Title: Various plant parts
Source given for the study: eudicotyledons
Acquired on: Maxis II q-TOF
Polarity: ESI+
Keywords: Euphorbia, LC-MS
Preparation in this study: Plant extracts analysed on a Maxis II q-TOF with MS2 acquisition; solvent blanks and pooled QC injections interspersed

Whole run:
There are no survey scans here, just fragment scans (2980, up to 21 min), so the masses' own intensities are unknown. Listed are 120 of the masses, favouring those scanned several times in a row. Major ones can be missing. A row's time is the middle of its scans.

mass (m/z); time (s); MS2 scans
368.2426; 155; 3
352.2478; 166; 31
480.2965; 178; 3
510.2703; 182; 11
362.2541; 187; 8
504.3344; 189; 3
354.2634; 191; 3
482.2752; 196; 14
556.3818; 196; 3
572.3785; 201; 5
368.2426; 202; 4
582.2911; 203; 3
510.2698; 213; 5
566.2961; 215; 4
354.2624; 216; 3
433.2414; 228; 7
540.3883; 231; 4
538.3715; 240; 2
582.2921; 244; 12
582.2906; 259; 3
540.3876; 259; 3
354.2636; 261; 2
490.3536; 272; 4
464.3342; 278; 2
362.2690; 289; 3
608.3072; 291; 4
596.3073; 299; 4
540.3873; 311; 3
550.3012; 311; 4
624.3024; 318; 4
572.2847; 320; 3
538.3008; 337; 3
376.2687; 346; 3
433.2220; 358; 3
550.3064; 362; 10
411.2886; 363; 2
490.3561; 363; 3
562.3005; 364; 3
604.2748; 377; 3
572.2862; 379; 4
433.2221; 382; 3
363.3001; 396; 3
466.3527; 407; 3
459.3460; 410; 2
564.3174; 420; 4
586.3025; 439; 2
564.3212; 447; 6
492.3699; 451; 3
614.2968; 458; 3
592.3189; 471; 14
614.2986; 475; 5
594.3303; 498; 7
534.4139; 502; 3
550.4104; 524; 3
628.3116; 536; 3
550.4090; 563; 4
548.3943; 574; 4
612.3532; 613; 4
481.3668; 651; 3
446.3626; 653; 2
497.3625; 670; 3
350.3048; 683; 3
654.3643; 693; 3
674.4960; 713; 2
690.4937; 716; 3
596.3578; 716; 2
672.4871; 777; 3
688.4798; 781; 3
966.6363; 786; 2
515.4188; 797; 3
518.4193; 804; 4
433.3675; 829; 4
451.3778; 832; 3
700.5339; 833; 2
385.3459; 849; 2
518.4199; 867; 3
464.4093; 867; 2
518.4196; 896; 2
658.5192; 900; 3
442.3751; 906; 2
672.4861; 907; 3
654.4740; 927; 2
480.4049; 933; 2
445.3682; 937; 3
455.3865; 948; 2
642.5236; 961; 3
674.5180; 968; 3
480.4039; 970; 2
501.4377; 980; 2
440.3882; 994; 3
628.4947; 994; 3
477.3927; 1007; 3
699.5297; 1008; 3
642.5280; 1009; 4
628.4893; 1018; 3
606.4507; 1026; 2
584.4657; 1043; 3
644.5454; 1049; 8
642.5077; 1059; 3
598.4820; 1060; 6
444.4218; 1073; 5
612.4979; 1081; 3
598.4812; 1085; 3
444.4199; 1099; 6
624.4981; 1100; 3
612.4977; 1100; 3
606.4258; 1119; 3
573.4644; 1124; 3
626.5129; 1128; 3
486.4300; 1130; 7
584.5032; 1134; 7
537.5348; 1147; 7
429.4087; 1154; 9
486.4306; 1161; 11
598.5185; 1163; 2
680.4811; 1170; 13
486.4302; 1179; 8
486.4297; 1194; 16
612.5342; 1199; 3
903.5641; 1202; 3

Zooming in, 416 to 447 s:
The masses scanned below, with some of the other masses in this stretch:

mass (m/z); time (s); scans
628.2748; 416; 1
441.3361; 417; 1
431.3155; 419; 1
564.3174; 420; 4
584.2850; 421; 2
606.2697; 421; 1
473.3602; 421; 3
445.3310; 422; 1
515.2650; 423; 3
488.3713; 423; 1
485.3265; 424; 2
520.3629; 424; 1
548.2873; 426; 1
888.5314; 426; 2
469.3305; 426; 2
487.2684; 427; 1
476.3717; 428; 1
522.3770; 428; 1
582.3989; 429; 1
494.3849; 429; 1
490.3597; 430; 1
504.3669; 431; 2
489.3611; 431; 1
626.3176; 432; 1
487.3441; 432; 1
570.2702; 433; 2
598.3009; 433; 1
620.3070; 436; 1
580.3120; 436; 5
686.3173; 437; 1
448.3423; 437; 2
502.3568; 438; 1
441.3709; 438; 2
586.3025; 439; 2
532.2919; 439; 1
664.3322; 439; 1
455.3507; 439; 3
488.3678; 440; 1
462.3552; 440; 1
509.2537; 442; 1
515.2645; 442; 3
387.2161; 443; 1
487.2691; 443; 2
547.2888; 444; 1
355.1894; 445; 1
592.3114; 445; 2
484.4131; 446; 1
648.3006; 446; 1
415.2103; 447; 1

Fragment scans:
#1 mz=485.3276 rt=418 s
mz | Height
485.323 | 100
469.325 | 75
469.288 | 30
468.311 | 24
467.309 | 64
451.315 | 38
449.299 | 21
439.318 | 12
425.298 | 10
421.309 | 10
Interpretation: The ion is C30H45O5+.

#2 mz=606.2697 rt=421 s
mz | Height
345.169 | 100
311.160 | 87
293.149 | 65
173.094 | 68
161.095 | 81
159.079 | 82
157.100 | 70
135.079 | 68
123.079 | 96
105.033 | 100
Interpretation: Ion formula probably C32H41NNaO9+. This ion alone may not settle the call. Confidence 0.79.
Fragment ions: 105.033: C7H5O+; 173.094: C10H14NaO+; 293.149: C18H22NaO2+; 311.160: C18H24NaO3+

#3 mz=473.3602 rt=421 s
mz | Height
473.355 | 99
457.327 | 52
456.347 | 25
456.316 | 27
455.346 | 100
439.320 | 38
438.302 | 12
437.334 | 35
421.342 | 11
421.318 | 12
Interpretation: Ion formula probably C30H49O4+. Confidence 0.78.
Fragment ions: 439.320: C29H43O3+; 455.346: C30H47O3+ (H2O lost); 457.327: C29H45O4+ (CH4 lost)

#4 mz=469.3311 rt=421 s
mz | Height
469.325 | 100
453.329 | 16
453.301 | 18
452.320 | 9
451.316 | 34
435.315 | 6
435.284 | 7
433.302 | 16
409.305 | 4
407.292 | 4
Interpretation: Ion formula probably C30H45O4+. Confidence 0.81.
Fragment ions: 407.292: C28H39O2+ (C2H6O2 lost); 409.305: C28H41O2+ (C2H4O2 lost); 435.284: C29H39O3+; 451.316: C30H43O3+ (H2O lost); 453.301: C29H41O4+ (CH4 lost); 469.325: C30H45O4+ precursor

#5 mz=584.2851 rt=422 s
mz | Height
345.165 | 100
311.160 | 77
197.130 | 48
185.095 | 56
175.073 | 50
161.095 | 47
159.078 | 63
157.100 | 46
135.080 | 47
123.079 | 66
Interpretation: Ion formula probably C32H42NO9+. Confidence 0.56.
Fragment ions: 123.079: C8H11O+; 135.080: C9H11O+; 157.100: C12H13+; 161.095: C11H13O+; 185.095: C13H13O+; 197.130: C15H17+; 345.165: C20H25O5+

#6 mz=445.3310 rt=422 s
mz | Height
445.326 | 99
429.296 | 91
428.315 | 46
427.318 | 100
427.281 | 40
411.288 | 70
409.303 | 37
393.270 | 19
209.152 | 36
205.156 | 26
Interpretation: Ion formula probably C28H45O4+. Confidence 0.61.
Fragment ions: 205.156: C14H21O+; 209.152: C13H21O2+; 411.288: C27H39O3+; 427.318: C28H43O3+ (H2O lost); 429.296: C27H41O4+ (CH4 lost); 445.326: C28H45O4+ precursor
Candidates for C28H44O4 [M+H]+, with the chance of each: 0.13 3beta,5alpha,9alpha-trihydroxyergosta-7,22-dien-6-one, CC(C)C(C)C=CC(C)C1CCC2C3=CC(=O)C4(O)CC(O)CCC4(C)C3(O)CCC21C; 0.87 none of these

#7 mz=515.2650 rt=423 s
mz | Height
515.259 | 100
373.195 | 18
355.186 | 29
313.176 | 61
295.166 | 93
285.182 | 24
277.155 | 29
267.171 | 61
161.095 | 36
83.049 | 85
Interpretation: Ion formula probably C29H39O8+. Confidence 0.80. Likely class: Prenol lipids.
Fragment ions: 83.049: C5H7O+; 161.095: C11H13O+; 267.171: C19H23O+; 277.155: C20H21O+; 285.182: C19H25O2+; 295.166: C20H23O2+; 313.176: C20H25O3+; 355.186: C22H27O4+; 515.259: C29H39O8+ precursor

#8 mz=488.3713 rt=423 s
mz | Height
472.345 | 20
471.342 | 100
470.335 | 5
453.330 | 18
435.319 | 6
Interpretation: Ion C30H50NO4+, likely [M+NH4]+ of C30H46O4; structure open. Confidence 0.96.
Fragment ions: 471.342: C30H47O4+ (NH3 lost)

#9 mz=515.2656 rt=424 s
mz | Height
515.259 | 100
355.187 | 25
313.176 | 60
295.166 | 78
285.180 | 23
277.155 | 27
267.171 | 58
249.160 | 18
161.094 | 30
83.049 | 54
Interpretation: Ion formula probably C29H39O8+. Confidence 0.80. Likely class: Prenol lipids.
Fragment ions: 83.049: C5H7O+; 161.094: C11H13O+; 267.171: C19H23O+; 277.155: C20H21O+; 295.166: C20H23O2+; 313.176: C20H25O3+; 355.187: C22H27O4+; 515.259: C29H39O8+ precursor

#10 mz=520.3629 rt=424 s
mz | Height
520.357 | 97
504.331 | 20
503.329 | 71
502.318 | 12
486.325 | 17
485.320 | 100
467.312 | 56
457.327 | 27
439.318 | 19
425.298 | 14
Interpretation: Ion C30H50NO6+, likely [M+NH4]+ of C30H46O6; structure open. Confidence 0.94.
Fragment ions: 439.318: C29H43O3+; 457.327: C29H45O4+ (CH5NO2 lost); 467.312: C30H43O4+ (2 H2O + NH3 lost); 485.320: C30H45O5+ (H2O + NH3 lost); 520.357: C30H50NO6+ precursor

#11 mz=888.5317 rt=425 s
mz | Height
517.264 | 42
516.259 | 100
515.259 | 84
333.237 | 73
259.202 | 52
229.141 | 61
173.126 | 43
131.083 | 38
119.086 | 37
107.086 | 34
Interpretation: Not annotated.

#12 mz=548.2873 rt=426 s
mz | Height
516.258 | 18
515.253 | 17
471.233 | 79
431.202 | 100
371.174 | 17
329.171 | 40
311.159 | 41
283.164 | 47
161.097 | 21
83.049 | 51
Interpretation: Ion formula probably C29H42NO9+. Confidence 0.55.
Fragment ions: 83.049: C5H7O+; 161.097: C11H13O+; 329.171: C20H25O4+; 431.202: C24H31O7+; 471.233: C27H35O7+ (C2H7NO2 lost); 516.258: C28H38NO8+ (CH4O lost)

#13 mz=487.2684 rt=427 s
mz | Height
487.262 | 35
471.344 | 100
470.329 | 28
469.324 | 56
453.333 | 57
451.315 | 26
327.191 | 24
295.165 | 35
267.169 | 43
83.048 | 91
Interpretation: Ion formula probably C28H39O7+. Some main peaks are unassigned, so the spectrum may be mixed.

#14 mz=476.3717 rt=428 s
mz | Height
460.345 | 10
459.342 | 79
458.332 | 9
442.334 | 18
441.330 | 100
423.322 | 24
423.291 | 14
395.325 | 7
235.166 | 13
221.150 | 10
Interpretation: Ion C29H50NO4+, likely [M+NH4]+ of C29H46O4; structure open. Confidence 0.92.
Fragment ions: 235.166: C15H23O2+; 423.322: C29H43O2+ (2 H2O + NH3 lost); 441.330: C29H45O3+ (H2O + NH3 lost); 459.342: C29H47O4+ (NH3 lost)

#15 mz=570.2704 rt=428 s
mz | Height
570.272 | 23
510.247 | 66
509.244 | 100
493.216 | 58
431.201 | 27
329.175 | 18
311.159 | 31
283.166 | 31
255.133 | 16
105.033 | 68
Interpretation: The ion is C31H40NO9+. A better scan would help confirm this. Confidence 0.96.
Fragment ions: 105.033: C7H5O+; 283.166: C19H23O2+; 329.175: C20H25O4+; 431.201: C24H31O7+; 493.216: C29H33O7+ (C2H7NO2 lost); 510.247: C29H36NO7+ (C2H4O2 lost); 570.272: C31H40NO9+ precursor

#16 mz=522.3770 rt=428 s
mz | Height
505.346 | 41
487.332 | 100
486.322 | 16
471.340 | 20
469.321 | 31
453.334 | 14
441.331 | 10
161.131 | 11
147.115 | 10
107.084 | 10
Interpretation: The ion is C30H52NO6+. A better scan would help confirm this.

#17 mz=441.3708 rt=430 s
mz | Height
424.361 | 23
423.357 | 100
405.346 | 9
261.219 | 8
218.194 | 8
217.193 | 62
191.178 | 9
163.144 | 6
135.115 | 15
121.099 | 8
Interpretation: Ion C30H49O2+, likely [M+H]+ of C30H48O2; structure open. Confidence 0.82.
Fragment ions: 217.193: C16H25+; 261.219: C18H29O+; 405.346: C30H45+ (2 H2O lost); 423.357: C30H47O+ (H2O lost)

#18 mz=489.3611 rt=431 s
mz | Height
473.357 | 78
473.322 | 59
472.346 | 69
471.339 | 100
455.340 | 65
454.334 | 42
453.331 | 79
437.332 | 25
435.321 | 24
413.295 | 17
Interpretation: Ion formula probably C30H49O5+. A better scan would help confirm this. Some main peaks are unassigned, so the spectrum may be mixed.

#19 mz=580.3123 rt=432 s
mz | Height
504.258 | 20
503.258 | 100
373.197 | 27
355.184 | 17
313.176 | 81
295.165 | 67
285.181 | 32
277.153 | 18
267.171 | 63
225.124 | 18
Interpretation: Ion C30H46NO10+, likely [M+NH4]+ of C30H42O10; structure open. Confidence 1.00.
Fragment ions: 267.171: C19H23O+; 285.181: C19H25O2+; 295.165: C20H23O2+; 313.176: C20H25O3+; 373.197: C22H29O5+; 503.258: C28H39O8+ (C2H7NO2 lost); 504.258: C27H38NO8+ (C3H8O2 lost)

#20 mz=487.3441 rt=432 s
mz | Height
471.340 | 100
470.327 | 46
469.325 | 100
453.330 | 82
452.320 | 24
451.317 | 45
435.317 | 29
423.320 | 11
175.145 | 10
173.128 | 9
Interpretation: The ion is C30H47O5+. Some main peaks are unassigned, so the spectrum may be mixed.

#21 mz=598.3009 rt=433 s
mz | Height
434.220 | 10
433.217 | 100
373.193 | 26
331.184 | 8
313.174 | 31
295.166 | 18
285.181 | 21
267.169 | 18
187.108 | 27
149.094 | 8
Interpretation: Formula candidates: C28H49NNaO9S+, score 0.10.

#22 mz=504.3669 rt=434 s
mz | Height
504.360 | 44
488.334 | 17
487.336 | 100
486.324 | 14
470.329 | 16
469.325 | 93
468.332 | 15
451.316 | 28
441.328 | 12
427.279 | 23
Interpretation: Ion C30H50NO5+, likely [M+NH4]+ of C30H46O5; structure open. A better scan would help confirm this. Confidence 0.89.
Fragment ions: 427.279: C27H39O4+; 451.316: C30H43O3+ (2 H2O + NH3 lost); 469.325: C30H45O4+ (H2O + NH3 lost); 487.336: C30H47O5+ (NH3 lost); 488.334: C29H46NO5+ (CH4 lost)

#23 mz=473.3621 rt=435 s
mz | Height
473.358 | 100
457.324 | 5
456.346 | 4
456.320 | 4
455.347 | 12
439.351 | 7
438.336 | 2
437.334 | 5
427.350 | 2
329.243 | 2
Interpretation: The ion is C30H49O4+. A better scan would help confirm this.

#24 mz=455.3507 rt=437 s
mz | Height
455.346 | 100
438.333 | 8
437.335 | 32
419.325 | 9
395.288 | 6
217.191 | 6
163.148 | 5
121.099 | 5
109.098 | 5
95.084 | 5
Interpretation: The ion is C30H47O3+.

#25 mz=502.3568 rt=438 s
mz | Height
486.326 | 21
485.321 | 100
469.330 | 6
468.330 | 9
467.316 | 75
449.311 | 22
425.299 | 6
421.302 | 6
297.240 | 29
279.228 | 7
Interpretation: Ion formula probably C30H48NO5+. A better scan would help confirm this. Confidence 0.86.
Fragment ions: 297.240: C18H33O3+; 425.299: C28H41O3+ (C2H7NO2 lost); 467.316: C30H43O4+ (H2O + NH3 lost); 485.321: C30H45O5+ (NH3 lost)

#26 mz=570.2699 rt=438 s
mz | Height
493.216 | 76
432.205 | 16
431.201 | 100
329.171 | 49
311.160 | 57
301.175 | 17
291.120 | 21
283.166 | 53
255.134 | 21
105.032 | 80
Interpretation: The ion is C31H40NO9+. Confidence 1.00.
Fragment ions: 105.032: C7H5O+; 283.166: C19H23O2+; 291.120: C16H19O5+; 329.171: C20H25O4+; 431.201: C24H31O7+; 493.216: C29H33O7+ (C2H7NO2 lost)

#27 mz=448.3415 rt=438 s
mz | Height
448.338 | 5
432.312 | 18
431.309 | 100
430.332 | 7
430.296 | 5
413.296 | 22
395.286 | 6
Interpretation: Ion C27H46NO4+, likely [M+NH4]+ of C27H42O4; structure open.

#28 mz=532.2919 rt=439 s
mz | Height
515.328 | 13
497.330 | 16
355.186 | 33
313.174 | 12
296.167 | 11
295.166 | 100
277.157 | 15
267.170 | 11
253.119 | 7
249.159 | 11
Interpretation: Ion C29H42NO8+, likely [M+NH4]+ of C29H38O8; structure open. Confidence 0.87.
Fragment ions: 253.119: C17H17O2+; 277.157: C20H21O+; 295.166: C20H23O2+; 355.186: C22H27O4+

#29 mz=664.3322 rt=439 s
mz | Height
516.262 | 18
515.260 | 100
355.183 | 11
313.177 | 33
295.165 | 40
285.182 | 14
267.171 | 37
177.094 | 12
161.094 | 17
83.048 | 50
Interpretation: Ion formula probably C34H50NO12+. Confidence 0.57.
Fragment ions: 83.048: C5H7O+; 267.171: C19H23O+; 285.182: C19H25O2+; 295.165: C20H23O2+; 313.177: C20H25O3+; 515.260: C29H39O8+

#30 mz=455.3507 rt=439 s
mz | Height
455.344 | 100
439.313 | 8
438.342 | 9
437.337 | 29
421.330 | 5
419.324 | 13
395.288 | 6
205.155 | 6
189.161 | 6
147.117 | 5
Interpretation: Formula candidates: C25H47N2O5+, score 0.31; C28H48NaO3+, score 0.08. Losses from the precursor: H2O to 437.337.

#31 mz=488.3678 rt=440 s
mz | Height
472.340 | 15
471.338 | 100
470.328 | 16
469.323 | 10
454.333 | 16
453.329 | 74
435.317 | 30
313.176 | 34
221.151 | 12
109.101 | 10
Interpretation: The ion is C30H50NO4+. A better scan would help confirm this.

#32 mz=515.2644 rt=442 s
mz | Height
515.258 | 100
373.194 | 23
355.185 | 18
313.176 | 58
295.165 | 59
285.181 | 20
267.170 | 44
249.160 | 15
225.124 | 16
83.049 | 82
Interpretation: Ion formula probably C29H39O8+. This spectrum alone may not be enough to confirm it.

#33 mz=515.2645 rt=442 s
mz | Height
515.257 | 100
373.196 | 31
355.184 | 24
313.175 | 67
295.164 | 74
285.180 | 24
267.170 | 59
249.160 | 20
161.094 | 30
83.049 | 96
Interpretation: Ion formula probably C29H39O8+. This spectrum alone may not be enough to confirm it. Some main peaks are unassigned, so the spectrum may be mixed.

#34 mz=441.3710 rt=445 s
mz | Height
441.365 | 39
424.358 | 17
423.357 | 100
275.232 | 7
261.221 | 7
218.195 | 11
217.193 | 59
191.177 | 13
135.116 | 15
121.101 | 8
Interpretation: Ion C30H49O2+, likely [M+H]+ of C30H48O2; structure open. Confidence 0.81.
Fragment ions: 217.193: C16H25+; 261.221: C18H29O+; 423.357: C30H47O+ (H2O lost)

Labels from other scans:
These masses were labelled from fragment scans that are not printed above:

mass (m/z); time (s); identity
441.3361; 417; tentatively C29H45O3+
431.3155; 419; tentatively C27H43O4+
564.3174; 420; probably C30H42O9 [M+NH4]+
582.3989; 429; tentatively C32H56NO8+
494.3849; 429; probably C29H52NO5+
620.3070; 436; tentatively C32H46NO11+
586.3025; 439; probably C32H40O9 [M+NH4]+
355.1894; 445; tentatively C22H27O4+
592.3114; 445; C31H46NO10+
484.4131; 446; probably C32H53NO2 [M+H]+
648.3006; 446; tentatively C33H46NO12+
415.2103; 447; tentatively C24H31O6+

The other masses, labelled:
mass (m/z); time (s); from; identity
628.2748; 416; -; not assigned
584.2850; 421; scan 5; tentatively C32H42NO9+
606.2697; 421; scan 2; tentatively C32H41NNaO9+
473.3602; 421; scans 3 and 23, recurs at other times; tentatively C30H49O4+ (perhaps background, or a peak's tail)
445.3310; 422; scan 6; tentatively C28H45O4+
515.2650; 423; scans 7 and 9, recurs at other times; tentatively C29H39O8+ (perhaps background, or a peak's tail)
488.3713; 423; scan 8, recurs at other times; probably C30H46O4 [M+NH4]+ (perhaps background, or a peak's tail)
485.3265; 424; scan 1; probably C30H45O5+
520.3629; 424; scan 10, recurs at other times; probably C30H46O6 [M+NH4]+ (perhaps background, or a peak's tail)
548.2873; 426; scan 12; tentatively C29H42NO9+
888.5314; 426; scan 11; not assigned
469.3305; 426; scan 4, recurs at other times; tentatively C30H45O4+ (perhaps background, or a peak's tail)
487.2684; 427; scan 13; tentatively C28H39O7+ (the spectrum may be mixed)
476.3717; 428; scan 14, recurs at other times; probably C29H46O4 [M+NH4]+ (perhaps background, or a peak's tail)
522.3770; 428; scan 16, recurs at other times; probably C30H52NO6+ (perhaps background, or a peak's tail)
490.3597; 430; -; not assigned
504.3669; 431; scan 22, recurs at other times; probably C30H46O5 [M+NH4]+ (perhaps background, or a peak's tail)
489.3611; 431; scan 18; tentatively C30H49O5+ (the spectrum may be mixed)
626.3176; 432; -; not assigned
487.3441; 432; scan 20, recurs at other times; probably C30H47O5+ (the spectrum may be mixed) (perhaps background, or a peak's tail)
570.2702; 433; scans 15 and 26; probably C31H40NO9+
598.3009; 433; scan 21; not assigned
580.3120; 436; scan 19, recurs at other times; probably C30H42O10 [M+NH4]+ (perhaps background, or a peak's tail)
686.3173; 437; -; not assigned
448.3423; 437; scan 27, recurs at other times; probably C27H42O4 [M+NH4]+ (perhaps background, or a peak's tail)
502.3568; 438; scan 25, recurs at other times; tentatively C30H48NO5+ (perhaps background, or a peak's tail)
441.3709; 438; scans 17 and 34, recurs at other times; probably C30H48O2 [M+H]+ (perhaps background, or a peak's tail)
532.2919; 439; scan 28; probably C29H38O8 [M+NH4]+
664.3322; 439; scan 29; tentatively C34H50NO12+
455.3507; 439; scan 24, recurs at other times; probably C30H47O3+ (perhaps background, or a peak's tail)
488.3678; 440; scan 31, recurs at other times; probably C30H50NO4+ (perhaps background, or a peak's tail)
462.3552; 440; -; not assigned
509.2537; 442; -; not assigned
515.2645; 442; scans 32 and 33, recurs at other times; tentatively C29H39O8+ (perhaps background, or a peak's tail)
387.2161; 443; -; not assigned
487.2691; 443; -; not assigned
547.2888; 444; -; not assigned